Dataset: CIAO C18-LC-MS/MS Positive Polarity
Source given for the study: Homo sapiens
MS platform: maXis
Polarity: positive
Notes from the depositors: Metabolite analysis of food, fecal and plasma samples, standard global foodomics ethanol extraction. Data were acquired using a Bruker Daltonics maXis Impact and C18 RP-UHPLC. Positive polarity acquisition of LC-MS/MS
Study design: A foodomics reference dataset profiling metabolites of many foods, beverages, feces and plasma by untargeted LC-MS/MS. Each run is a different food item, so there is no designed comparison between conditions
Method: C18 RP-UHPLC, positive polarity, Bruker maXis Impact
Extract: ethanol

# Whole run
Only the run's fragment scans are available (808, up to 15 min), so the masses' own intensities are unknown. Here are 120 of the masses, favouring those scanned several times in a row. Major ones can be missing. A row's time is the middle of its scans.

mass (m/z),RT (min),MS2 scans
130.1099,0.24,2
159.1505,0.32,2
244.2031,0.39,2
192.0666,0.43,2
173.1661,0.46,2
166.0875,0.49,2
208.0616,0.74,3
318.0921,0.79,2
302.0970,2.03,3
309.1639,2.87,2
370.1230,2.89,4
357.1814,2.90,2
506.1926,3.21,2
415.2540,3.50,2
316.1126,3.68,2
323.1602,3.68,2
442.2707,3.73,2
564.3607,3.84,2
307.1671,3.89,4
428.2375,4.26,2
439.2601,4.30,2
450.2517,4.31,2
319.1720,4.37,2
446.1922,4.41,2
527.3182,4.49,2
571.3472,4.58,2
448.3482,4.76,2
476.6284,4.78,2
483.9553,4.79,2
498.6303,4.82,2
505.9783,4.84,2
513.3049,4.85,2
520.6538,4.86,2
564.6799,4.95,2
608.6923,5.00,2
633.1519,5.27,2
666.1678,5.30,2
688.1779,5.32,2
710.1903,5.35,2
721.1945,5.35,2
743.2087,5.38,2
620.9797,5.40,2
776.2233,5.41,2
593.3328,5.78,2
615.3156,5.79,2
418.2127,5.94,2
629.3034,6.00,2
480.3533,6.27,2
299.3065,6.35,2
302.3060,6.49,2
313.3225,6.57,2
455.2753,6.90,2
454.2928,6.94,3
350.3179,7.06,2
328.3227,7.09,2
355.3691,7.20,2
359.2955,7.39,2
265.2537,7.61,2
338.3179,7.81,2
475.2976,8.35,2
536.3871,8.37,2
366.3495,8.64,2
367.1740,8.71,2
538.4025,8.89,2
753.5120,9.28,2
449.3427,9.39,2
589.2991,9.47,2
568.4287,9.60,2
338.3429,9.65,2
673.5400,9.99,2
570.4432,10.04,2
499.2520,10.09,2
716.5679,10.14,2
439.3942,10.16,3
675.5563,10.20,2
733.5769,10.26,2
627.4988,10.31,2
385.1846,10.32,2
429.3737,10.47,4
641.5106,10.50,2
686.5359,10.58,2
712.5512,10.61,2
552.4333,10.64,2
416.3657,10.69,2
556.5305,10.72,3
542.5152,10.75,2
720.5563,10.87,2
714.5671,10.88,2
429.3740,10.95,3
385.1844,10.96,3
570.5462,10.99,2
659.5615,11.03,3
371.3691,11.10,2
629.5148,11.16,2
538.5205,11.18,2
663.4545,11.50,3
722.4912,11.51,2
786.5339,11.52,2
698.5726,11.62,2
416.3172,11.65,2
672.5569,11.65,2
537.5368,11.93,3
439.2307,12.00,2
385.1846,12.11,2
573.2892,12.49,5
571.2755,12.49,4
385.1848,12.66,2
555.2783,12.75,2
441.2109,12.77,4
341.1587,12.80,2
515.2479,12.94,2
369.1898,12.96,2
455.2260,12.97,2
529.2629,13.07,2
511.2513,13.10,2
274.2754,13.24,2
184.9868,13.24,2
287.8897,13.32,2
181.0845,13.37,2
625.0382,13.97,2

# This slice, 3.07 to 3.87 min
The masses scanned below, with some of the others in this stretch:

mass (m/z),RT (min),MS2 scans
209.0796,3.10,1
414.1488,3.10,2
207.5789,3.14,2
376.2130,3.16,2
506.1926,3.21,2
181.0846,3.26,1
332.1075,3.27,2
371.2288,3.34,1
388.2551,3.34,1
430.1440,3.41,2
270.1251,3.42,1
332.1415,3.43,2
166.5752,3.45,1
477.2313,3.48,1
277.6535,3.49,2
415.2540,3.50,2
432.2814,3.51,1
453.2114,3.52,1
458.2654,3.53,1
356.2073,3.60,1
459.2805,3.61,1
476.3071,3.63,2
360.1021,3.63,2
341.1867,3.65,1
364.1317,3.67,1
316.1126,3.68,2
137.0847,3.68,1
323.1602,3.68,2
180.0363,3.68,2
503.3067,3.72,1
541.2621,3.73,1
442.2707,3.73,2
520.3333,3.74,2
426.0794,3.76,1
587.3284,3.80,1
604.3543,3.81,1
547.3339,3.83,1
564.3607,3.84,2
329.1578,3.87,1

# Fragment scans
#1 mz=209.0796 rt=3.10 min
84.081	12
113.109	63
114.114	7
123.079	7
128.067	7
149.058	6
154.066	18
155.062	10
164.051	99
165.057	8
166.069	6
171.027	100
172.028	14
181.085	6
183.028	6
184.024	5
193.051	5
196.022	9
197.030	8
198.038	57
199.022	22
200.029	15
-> Formula: undetermined. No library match.

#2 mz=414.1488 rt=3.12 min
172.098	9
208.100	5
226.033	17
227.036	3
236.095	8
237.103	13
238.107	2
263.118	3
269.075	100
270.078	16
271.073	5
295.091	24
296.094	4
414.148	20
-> Ion C21H24N3O4S+, likely [M+H]+ of C21H23N3O4S; structure open. Estimated probability 0.98.
Peak assignments: 172.098 = C8H14NO3+; 226.033 = C13H8NOS+; 237.103 = C15H13N2O+; 269.075 = C15H13N2OS+; 271.073 = C14H11N2O4+; 414.148 = C21H24N3O4S+ (precursor)
Ranked candidates for C21H23N3O4S [M+H]+: O=C(O)COCCN1CCN(C2=Nc3ccc(O)cc3Sc3ccccc32)CC1 (in silico): 0.17; other: 0.83

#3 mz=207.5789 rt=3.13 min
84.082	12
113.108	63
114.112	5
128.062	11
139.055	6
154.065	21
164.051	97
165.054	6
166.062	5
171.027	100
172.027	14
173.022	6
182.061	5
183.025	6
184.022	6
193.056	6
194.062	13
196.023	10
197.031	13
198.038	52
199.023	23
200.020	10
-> Formula: undetermined. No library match.

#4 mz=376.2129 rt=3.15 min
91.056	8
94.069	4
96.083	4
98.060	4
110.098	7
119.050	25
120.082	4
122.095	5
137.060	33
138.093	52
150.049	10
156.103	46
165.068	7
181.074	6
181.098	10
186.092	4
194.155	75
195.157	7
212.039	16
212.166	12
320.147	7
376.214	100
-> Ion C21H30NO5+, likely [M]+ of C21H30NO5; structure open. Estimated probability 0.75.
Peak assignments: 91.056 = C7H7+; 96.083 = C6H10N+; 110.098 = C7H12N+; 119.050 = C8H7O+; 120.082 = C8H10N+; 137.060 = C8H9O2+; 138.093 = C8H12NO+; 156.103 = C8H14NO2+; 194.155 = C12H20NO+; 212.166 = C12H22NO2+; 376.214 = C21H30NO5+ (precursor)

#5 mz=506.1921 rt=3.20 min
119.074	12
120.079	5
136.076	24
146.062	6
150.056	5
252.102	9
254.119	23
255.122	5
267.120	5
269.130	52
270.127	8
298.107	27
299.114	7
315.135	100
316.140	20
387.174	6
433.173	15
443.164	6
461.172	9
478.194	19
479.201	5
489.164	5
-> Ion C27H28N3O7+, likely [M+H]+ of C27H27N3O7; structure open. Estimated probability 0.97.
Peak assignments: 119.074 = C8H9N+•; 136.076 = C8H10NO+; 146.062 = C9H8NO+; 150.056 = C8H8NO2+; 252.102 = C16H14NO2+; 254.119 = C16H16NO2+; 269.130 = C16H17N2O2+; 270.127 = C15H16N3O2+; 298.107 = C12H16N3O6+; 299.114 = C14H19O7+; 315.135 = C17H19N2O4+; 387.174 = C24H23N2O3+; 443.164 = C26H23N2O5+ (loss of CH5NO2); 461.172 = C26H25N2O6+ (loss of CH3NO)
Ranked candidates for C27H27N3O7 [M+H]+: NC1Cc2ccc(O)c(c2)Oc2ccc(cc2)CC(C(=O)O)NC(=O)C(Cc2ccc(O)cc2)NC1=O (in silico): 0.14; NC1Cc2ccc(cc2)Oc2cc(ccc2O)CC(C(=O)O)N=C(O)C(Cc2ccc(O)cc2)N=C1O (in silico): 0.03; other: 0.83

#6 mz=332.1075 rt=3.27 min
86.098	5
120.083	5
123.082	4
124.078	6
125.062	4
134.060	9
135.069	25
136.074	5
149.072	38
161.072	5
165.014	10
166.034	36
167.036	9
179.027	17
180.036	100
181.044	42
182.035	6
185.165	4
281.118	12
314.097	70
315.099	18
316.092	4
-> Ion C16H18N3O3S+, likely [M+H]+ of C16H17N3O3S; structure open. Estimated probability 0.96. Class: Benzimidazoles.
Peak assignments: 135.069 = C8H9NO+•; 149.072 = C8H9N2O+; 161.072 = C9H9N2O+; 165.014 = C7H5N2OS+; 166.034 = C8H8NOS+; 180.036 = C8H8N2OS+•; 181.044 = C8H9N2OS+; 281.118 = C16H15N3O2+•; 314.097 = C16H16N3O2S+ (loss of H2O)
Ranked candidates for C16H17N3O3S [M+H]+: COc1ccc2nc(SCc3[nH]cc(C)c(=O)c3CO)[nH]c2c1 (in silico): 0.16; COc1ccc2nc(S(=O)Cc3[nH]cc(C)c(=O)c3C)[nH]c2c1: 0.05; other: 0.79

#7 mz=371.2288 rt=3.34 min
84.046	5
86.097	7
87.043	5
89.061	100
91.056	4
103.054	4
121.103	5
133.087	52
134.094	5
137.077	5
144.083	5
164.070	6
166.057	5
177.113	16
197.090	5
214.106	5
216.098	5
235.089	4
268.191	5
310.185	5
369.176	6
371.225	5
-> Best ion formula, uncertain: C16H35O9+. Estimated probability 0.62.
Peak assignments: 89.061 = C4H9O2+; 91.056 = C7H7+; 133.087 = C6H13O3+; 177.113 = C8H17O4+

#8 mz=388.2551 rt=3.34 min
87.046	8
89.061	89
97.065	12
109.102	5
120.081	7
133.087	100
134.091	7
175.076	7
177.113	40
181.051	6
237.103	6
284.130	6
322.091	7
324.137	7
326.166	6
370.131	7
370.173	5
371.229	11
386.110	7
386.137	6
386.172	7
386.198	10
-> [M+NH4]+ of C16H34O9, probably Octaethylene glycol, OCCOCCOCCOCCOCCOCCOCCOCCO. Estimated probability 0.88.
Peak assignments: 89.061 = C4H9O2+; 97.065 = C6H9O+; 109.102 = C8H13+; 133.087 = C6H13O3+; 175.076 = C11H11O2+; 177.113 = C8H17O4+; 181.051 = C9H9O4+; 371.229 = C16H35O9+ (loss of NH3)
Ranked candidates for C16H34O9 [M+NH4]+: Octaethylene glycol, OCCOCCOCCOCCOCCOCCOCCOCCO: 0.88; other: 0.12

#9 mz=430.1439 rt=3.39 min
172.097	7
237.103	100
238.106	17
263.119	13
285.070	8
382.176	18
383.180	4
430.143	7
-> Ion C21H24N3O5S+, likely [M+H]+ of C21H23N3O5S; structure open. Estimated probability 0.97.
Peak assignments: 172.097 = C8H14NO3+; 237.103 = C15H13N2O+; 263.119 = C17H15N2O+; 430.143 = C21H24N3O5S+ (precursor)
Ranked candidates for C21H23N3O5S [M+H]+: O=C(O)COCCN1CCN(C2=Nc3ccc(O)cc3S(=O)c3ccccc32)CC1 (in silico): 0.20; other: 0.80

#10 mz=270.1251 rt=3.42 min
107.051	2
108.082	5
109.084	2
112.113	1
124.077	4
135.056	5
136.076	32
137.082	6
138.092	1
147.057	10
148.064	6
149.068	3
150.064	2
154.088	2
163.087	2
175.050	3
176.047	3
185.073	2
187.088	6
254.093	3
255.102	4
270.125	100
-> Ion C15H16N3O2+, likely [M+H]+ of C15H15N3O2; structure open. Estimated probability 0.96.
Peak assignments: 107.051 = C7H7O+; 108.082 = C7H10N+; 124.077 = C7H10NO+; 135.056 = C7H7N2O+; 136.076 = C8H10NO+; 138.092 = C8H12NO+; 147.057 = C8H7N2O+; 148.064 = C8H8N2O+•; 154.088 = C8H12NO2+; 163.087 = C9H11N2O+; 176.047 = C8H6N3O2+ (loss of C7H10); 185.073 = C11H9N2O+ (loss of C4H7NO); 187.088 = C11H11N2O+ (loss of C4H5NO); 254.093 = C14H12N3O2+ (loss of CH4); 255.102 = C14H13N3O2+•; 270.125 = C15H16N3O2+ (precursor)
Ranked candidates for C15H15N3O2 [M+H]+: Cc1c[nH]c(Cc2nc3ccc(O)cc3[nH]2)c(C)c1=O (in silico): 0.19; other: 0.81

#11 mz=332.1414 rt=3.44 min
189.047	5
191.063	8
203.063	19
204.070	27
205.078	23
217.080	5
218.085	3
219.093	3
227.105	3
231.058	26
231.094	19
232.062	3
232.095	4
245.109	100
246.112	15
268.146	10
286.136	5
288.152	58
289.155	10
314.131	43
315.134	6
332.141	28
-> Ion C17H19FN3O3+, likely [M+H]+ of C17H18FN3O3; structure open. Estimated probability 1.00. Class: Quinolines and derivatives.
Peak assignments: 189.047 = C10H6FN2O+; 191.063 = C10H8FN2O+; 217.080 = C12H10FN2O+; 231.058 = C12H8FN2O2+; 268.146 = C16H18N3O+ (loss of CHFO2); 286.136 = C16H17FN3O+ (loss of CH2O2); 288.152 = C16H19FN3O+ (loss of CO2); 314.131 = C17H17FN3O2+ (loss of H2O); 332.141 = C17H19FN3O3+ (precursor)

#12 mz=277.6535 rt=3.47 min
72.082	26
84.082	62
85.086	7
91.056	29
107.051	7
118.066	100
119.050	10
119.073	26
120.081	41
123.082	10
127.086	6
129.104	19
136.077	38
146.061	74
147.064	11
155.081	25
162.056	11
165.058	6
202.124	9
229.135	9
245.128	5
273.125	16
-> By mass alone: 72.082 C4H10N+. Formula: undetermined. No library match.

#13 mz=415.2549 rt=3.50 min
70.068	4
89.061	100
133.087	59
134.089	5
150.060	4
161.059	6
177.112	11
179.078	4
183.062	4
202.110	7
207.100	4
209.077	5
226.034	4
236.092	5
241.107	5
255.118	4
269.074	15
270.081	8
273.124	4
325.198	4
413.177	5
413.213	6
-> [M+H]+ of C18H38O10, probably Nonaethylene glycol, OCCOCCOCCOCCOCCOCCOCCOCCOCCO. Estimated probability 0.81.
Peak assignments: 89.061 = C4H9O2+; 133.087 = C6H13O3+
Ranked candidates for C18H38O10 [M+H]+: Nonaethylene glycol, OCCOCCOCCOCCOCCOCCOCCOCCOCCO: 0.81; other: 0.19

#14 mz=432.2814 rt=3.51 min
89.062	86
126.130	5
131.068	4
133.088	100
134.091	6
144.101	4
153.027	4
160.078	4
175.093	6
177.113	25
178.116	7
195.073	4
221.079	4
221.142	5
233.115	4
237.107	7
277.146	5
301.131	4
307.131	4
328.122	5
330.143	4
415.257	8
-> Appears at about the same time as scan 13, and together they fit one molecule, C18H38O10, as [M+H]+ there and [M+NH4]+ here. The ion is then C18H42NO10+.
Peak assignments: 133.088 = C6H13O3+; 160.078 = C10H10NO+; 177.113 = C8H17O4+; 415.257 = C18H39O10+ (loss of NH3)

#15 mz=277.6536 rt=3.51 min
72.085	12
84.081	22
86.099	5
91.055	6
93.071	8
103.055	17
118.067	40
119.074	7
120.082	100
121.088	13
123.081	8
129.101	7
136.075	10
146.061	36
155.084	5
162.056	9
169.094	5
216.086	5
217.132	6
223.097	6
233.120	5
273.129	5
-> Formula: undetermined. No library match.

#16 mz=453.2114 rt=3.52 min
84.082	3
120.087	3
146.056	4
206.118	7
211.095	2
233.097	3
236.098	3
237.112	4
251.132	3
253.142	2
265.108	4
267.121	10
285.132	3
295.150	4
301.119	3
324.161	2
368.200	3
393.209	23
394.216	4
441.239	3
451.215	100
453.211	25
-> Elutes with scan 13, and the two masses fit one molecule, C18H38O10, as [M+H]+ there and [M+K]+ here. That would make the ion C18H38KO10+.

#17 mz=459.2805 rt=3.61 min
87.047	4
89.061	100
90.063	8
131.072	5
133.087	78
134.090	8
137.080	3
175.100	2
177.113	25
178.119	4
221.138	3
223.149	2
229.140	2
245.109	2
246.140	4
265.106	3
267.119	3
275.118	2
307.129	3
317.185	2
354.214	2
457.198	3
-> [M+H]+ of C20H42O11, probably decaethylene glycol, OCCOCCOCCOCCOCCOCCOCCOCCOCCOCCO. Estimated probability 0.87.
Peak assignments: 89.061 = C4H9O2+; 131.072 = C6H11O3+; 133.087 = C6H13O3+; 177.113 = C8H17O4+
Ranked candidates for C20H42O11 [M+H]+: decaethylene glycol, OCCOCCOCCOCCOCCOCCOCCOCCOCCOCCO: 0.87; other: 0.13

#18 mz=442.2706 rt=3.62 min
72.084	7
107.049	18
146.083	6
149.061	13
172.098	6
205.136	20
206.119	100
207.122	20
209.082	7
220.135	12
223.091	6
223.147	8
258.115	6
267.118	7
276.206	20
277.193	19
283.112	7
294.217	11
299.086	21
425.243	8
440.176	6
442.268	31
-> Ion C25H36N3O4+, likely [M+H]+ of C25H35N3O4; structure open. Estimated probability 0.81. Class: Phenols.
Peak assignments: 107.049 = C7H7O+; 146.083 = C6H12NO3+; 149.061 = C9H9O2+; 172.098 = C8H14NO3+; 205.136 = C12H17N2O+; 206.119 = C12H16NO2+; 209.082 = C11H13O4+; 220.135 = C13H18NO2+; 223.147 = C12H19N2O2+; 258.115 = C15H16NO3+; 277.193 = C16H25N2O2+; 283.112 = C16H15N2O3+
Ranked candidates for C25H35N3O4 [M+H]+: NCCCCN(CCCNC(=O)CCc1ccc(O)cc1)C(=O)CCc1ccc(O)cc1 (in silico): 0.11; O=C(CCc1ccc(O)cc1)NCCCCNCCCNC(=O)CCc1ccc(O)cc1 (in silico): 0.05; other: 0.84

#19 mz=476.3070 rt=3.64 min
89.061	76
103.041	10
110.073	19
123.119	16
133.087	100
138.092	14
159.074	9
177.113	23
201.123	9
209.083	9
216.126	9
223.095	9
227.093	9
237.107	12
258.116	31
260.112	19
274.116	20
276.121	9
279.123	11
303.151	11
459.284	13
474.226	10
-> Appears at about the same time as scan 17, and together they fit one molecule, C20H42O11, as [M+H]+ there and [M+NH4]+ here. [M+NH4]+ of C20H42O11, probably decaethylene glycol, OCCOCCOCCOCCOCCOCCOCCOCCOCCOCCO. Estimated probability 0.84.
Peak assignments: 89.061 = C4H9O2+; 103.041 = C4H7O3+; 133.087 = C6H13O3+; 177.113 = C8H17O4+; 209.083 = C11H13O4+; 216.126 = C10H18NO4+; 227.093 = C11H15O5+; 274.116 = C8H20NO9+; 459.284 = C20H43O11+ (loss of NH3)
Ranked candidates for C20H42O11 [M+NH4]+: decaethylene glycol, OCCOCCOCCOCCOCCOCCOCCOCCOCCOCCO: 0.84; other: 0.16

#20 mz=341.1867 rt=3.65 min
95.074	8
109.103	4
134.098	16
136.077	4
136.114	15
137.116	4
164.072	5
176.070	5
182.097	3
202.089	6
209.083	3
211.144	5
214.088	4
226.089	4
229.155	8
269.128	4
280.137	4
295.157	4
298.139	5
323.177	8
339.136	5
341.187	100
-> Ion C20H25N2O3+, likely [M+H]+ of C20H24N2O3; structure open. Estimated probability 0.76.
Peak assignments: 109.103 = C8H13+; 134.098 = C9H12N+; 136.077 = C8H10NO+; 136.114 = C9H14N+; 164.072 = C9H10NO2+; 182.097 = C13H12N+; 202.089 = C12H12NO2+; 214.088 = C13H12NO2+; 226.089 = C14H12NO2+; 280.137 = C18H18NO2+ (loss of C2H7NO); 323.177 = C20H23N2O2+ (loss of H2O); 341.187 = C20H25N2O3+ (precursor)
Ranked candidates for C20H24N2O3 [M+H]+: C=CC1CN2CCC1CC2C(O)c1cc(=O)[nH]c2ccc(OC)cc12: 0.16; Quinine N-Oxide, C=CC1C[N+]2([O-])CCC1CC2C(O)c1ccnc2ccc(OC)cc12: 0.15; C=CC1CN2CCC1CC2C(O)C1=c2cc(OC)ccc2=NC(=O)C1: 0.09; other: 0.60

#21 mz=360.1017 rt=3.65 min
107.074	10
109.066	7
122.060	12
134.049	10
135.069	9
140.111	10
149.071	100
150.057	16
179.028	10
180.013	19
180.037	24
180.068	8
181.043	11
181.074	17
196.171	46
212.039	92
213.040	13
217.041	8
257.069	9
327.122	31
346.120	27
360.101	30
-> [M+H]+ of C17H17N3O4S, probably Omeprazole sulfide 5-carboxylic acid, COc1ccc2nc(SCc3ncc(C(=O)O)c(OC)c3C)[nH]c2c1. Estimated probability 0.78.
Peak assignments: 107.074 = C7H9N+•; 109.066 = C7H9O+; 149.071 = C8H9N2O+; 150.057 = C8H8NO2+; 179.028 = C8H7N2OS+; 180.013 = C8H6NO2S+; 180.037 = C8H8N2OS+•; 212.039 = C9H10NO3S+; 360.101 = C17H18N3O4S+ (precursor)
Ranked candidates for C17H17N3O4S [M+H]+: Omeprazole sulfide 5-carboxylic acid, COc1ccc2nc(SCc3ncc(C(=O)O)c(OC)c3C)[nH]c2c1: 0.78; COC(=O)c1c[nH]c(CSc2nc3ccc(OC)cc3[nH]2)c(C)c1=O (in silico): 0.04; other: 0.18

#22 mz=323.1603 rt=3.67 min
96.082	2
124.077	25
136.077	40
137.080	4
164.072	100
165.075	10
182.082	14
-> Best ion formula, uncertain: C16H23N2O5+. Estimated probability 0.51.
Peak assignments: 124.077 = C7H10NO+; 136.077 = C8H10NO+; 164.072 = C9H10NO2+; 182.082 = C9H12NO3+

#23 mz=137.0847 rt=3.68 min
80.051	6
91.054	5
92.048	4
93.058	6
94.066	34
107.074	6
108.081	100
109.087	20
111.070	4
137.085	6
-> By mass alone: 108.081 C7H10N+, 94.066 C6H8N+. Formula: undetermined. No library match.

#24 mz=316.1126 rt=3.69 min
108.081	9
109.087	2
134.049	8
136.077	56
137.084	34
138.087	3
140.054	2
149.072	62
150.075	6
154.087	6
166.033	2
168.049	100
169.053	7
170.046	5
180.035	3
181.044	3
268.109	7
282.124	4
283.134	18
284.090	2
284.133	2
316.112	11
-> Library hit: Omeprazole 4-desmethylthioether; C16H17N3O2S; [M+H]+; COc1ccc2[nH]c(SCc3[nH]cc(C)c(=O)c3C)nc2c1.
Peak assignments: 108.081 = C7H10N+; 136.077 = C8H10NO+; 137.084 = C8H11NO+•; 140.054 = C7H10NS+; 149.072 = C8H9N2O+; 166.033 = C8H8NOS+; 168.049 = C8H10NOS+; 181.044 = C8H9N2OS+; 268.109 = C15H14N3O2+ (loss of CH4S); 283.134 = C16H17N3O2+•; 316.112 = C16H18N3O2S+ (precursor)

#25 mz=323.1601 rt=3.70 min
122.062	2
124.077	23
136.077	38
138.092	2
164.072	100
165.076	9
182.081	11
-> The ion is C16H23N2O5+. Estimated probability 0.98.
Peak assignments: 124.077 = C7H10NO+; 136.077 = C8H10NO+; 164.072 = C9H10NO2+

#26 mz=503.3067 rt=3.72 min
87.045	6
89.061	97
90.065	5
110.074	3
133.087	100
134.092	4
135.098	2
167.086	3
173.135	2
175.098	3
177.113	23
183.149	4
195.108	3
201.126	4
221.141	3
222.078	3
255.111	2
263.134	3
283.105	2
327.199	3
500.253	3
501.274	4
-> undecaethylene glycol, C22H46O12, [M+H]+, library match (level 2). SMILES C(COCCOCCOCCO)OCCOCCOCCOCCOCCOCCOCCO.
Peak assignments: 87.045 = C4H7O2+; 89.061 = C4H9O2+; 133.087 = C6H13O3+; 175.098 = C8H15O4+; 177.113 = C8H17O4+; 221.141 = C10H21O5+

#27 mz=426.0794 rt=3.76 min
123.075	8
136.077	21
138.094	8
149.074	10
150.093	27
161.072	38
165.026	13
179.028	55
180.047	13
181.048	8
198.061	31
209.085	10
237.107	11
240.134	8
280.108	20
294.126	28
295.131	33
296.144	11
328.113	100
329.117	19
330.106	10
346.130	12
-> Ion C17H20N3O6S2+, likely [M+H]+ of C17H19N3O6S2; structure open. Estimated probability 0.91.
Peak assignments: 136.077 = C8H10NO+; 150.093 = C9H12NO+; 161.072 = C9H9N2O+; 165.026 = C8H7NOS+•; 198.061 = C9H12NO2S+; 237.107 = C12H17N2OS+; 295.131 = C14H19N2O5+; 328.113 = C17H18N3O2S+ (loss of H2O4S)

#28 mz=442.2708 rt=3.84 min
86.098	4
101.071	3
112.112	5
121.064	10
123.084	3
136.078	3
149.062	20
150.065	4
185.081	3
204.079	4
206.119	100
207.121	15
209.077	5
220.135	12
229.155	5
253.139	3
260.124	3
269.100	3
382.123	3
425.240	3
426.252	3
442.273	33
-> Ion C25H36N3O4+, likely [M+H]+ of C25H35N3O4; structure open. Estimated probability 0.92.
Peak assignments: 86.098 = C5H12N+; 112.112 = C7H14N+; 149.062 = C9H9O2+; 206.119 = C12H16NO2+; 220.135 = C13H18NO2+; 442.273 = C25H36N3O4+ (precursor)
Ranked candidates for C25H35N3O4 [M+H]+: O=C(CCc1ccccc1O)NCCCCNCCCNC(=O)CCc1ccccc1O (in silico): 0.14; other: 0.86

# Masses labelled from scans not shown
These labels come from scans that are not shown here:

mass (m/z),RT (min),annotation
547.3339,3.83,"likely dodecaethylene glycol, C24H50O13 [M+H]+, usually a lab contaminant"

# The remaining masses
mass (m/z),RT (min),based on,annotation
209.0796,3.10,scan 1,no label
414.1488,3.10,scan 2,probably C21H23N3O4S [M+H]+
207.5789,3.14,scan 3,no label
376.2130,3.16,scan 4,probably C21H30NO5 [M]+
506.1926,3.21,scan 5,probably C27H27N3O7 [M+H]+
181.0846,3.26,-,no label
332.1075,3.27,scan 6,probably C16H17N3O3S [M+H]+
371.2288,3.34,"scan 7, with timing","probably [M+H]+ of the molecule that gives 388.2551 (likely Octaethylene glycol), usually a lab contaminant"
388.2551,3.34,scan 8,"likely Octaethylene glycol, C16H34O9 [M+NH4]+, usually a lab contaminant"
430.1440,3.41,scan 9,probably C21H23N3O5S [M+H]+
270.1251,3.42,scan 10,probably C15H15N3O2 [M+H]+
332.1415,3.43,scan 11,probably C17H18FN3O3 [M+H]+
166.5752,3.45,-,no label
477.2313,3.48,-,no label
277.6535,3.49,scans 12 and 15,no label
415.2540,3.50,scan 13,"likely Nonaethylene glycol, C18H38O10 [M+H]+, usually a lab contaminant"
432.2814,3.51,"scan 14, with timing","probably [M+NH4]+ of the molecule that gives 415.2540 (likely Nonaethylene glycol), usually a lab contaminant"
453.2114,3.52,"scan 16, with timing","probably [M+K]+ of the molecule that gives 415.2540 (likely Nonaethylene glycol), usually a lab contaminant"
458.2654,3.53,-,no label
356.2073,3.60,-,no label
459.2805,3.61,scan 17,"likely decaethylene glycol, C20H42O11 [M+H]+, usually a lab contaminant"
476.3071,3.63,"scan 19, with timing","probably [M+NH4]+ of the molecule that gives 459.2805 (likely decaethylene glycol), usually a lab contaminant"
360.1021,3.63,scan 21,"likely Omeprazole sulfide 5-carboxylic acid, C17H17N3O4S [M+H]+"
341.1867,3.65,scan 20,probably C20H24N2O3 [M+H]+
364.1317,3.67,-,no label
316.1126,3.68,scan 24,"putatively Omeprazole 4-desmethylthioether, C16H17N3O2S [M+H]+"
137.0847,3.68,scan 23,no label
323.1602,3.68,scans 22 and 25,tentatively C16H23N2O5+
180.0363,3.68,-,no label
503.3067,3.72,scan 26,"putatively undecaethylene glycol, C22H46O12 [M+H]+, usually a lab contaminant"
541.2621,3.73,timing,"probably [M+K]+ of the molecule that gives 503.3067 (putatively undecaethylene glycol), usually a lab contaminant"
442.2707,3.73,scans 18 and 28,probably C25H35N3O4 [M+H]+
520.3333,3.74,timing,"probably [M+NH4]+ of the molecule that gives 503.3067 (putatively undecaethylene glycol), usually a lab contaminant"
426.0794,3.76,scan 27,probably C17H19N3O6S2 [M+H]+
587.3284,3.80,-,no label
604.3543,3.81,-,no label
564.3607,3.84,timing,"probably [M+NH4]+ of the molecule that gives 547.3339 (likely dodecaethylene glycol), usually a lab contaminant"
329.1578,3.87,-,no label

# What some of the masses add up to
- At 3.34 min, 2 masses probably come from one molecule, likely Octaethylene glycol (C16H34O9), usually a lab contaminant: 388.2551 [M+NH4]+ and 371.2288 [M+H]+.
- At 3.50 min, 3 masses probably come from one molecule, likely Nonaethylene glycol (C18H38O10), usually a lab contaminant: 415.2540 [M+H]+, 432.2814 [M+NH4]+ and 453.2114 [M+K]+.
- At 3.61 min, 2 masses probably come from one molecule, likely decaethylene glycol (C20H42O11), usually a lab contaminant: 459.2805 [M+H]+ and 476.3071 [M+NH4]+.
- At 3.72 min, 3 masses probably come from one molecule, putatively undecaethylene glycol (C22H46O12), usually a lab contaminant: 503.3067 [M+H]+, 520.3333 [M+NH4]+ and 541.2621 [M+K]+.
- At 3.83 min, 2 masses probably come from one molecule, likely dodecaethylene glycol (C24H50O13), usually a lab contaminant: 547.3339 [M+H]+ and 564.3607 [M+NH4]+.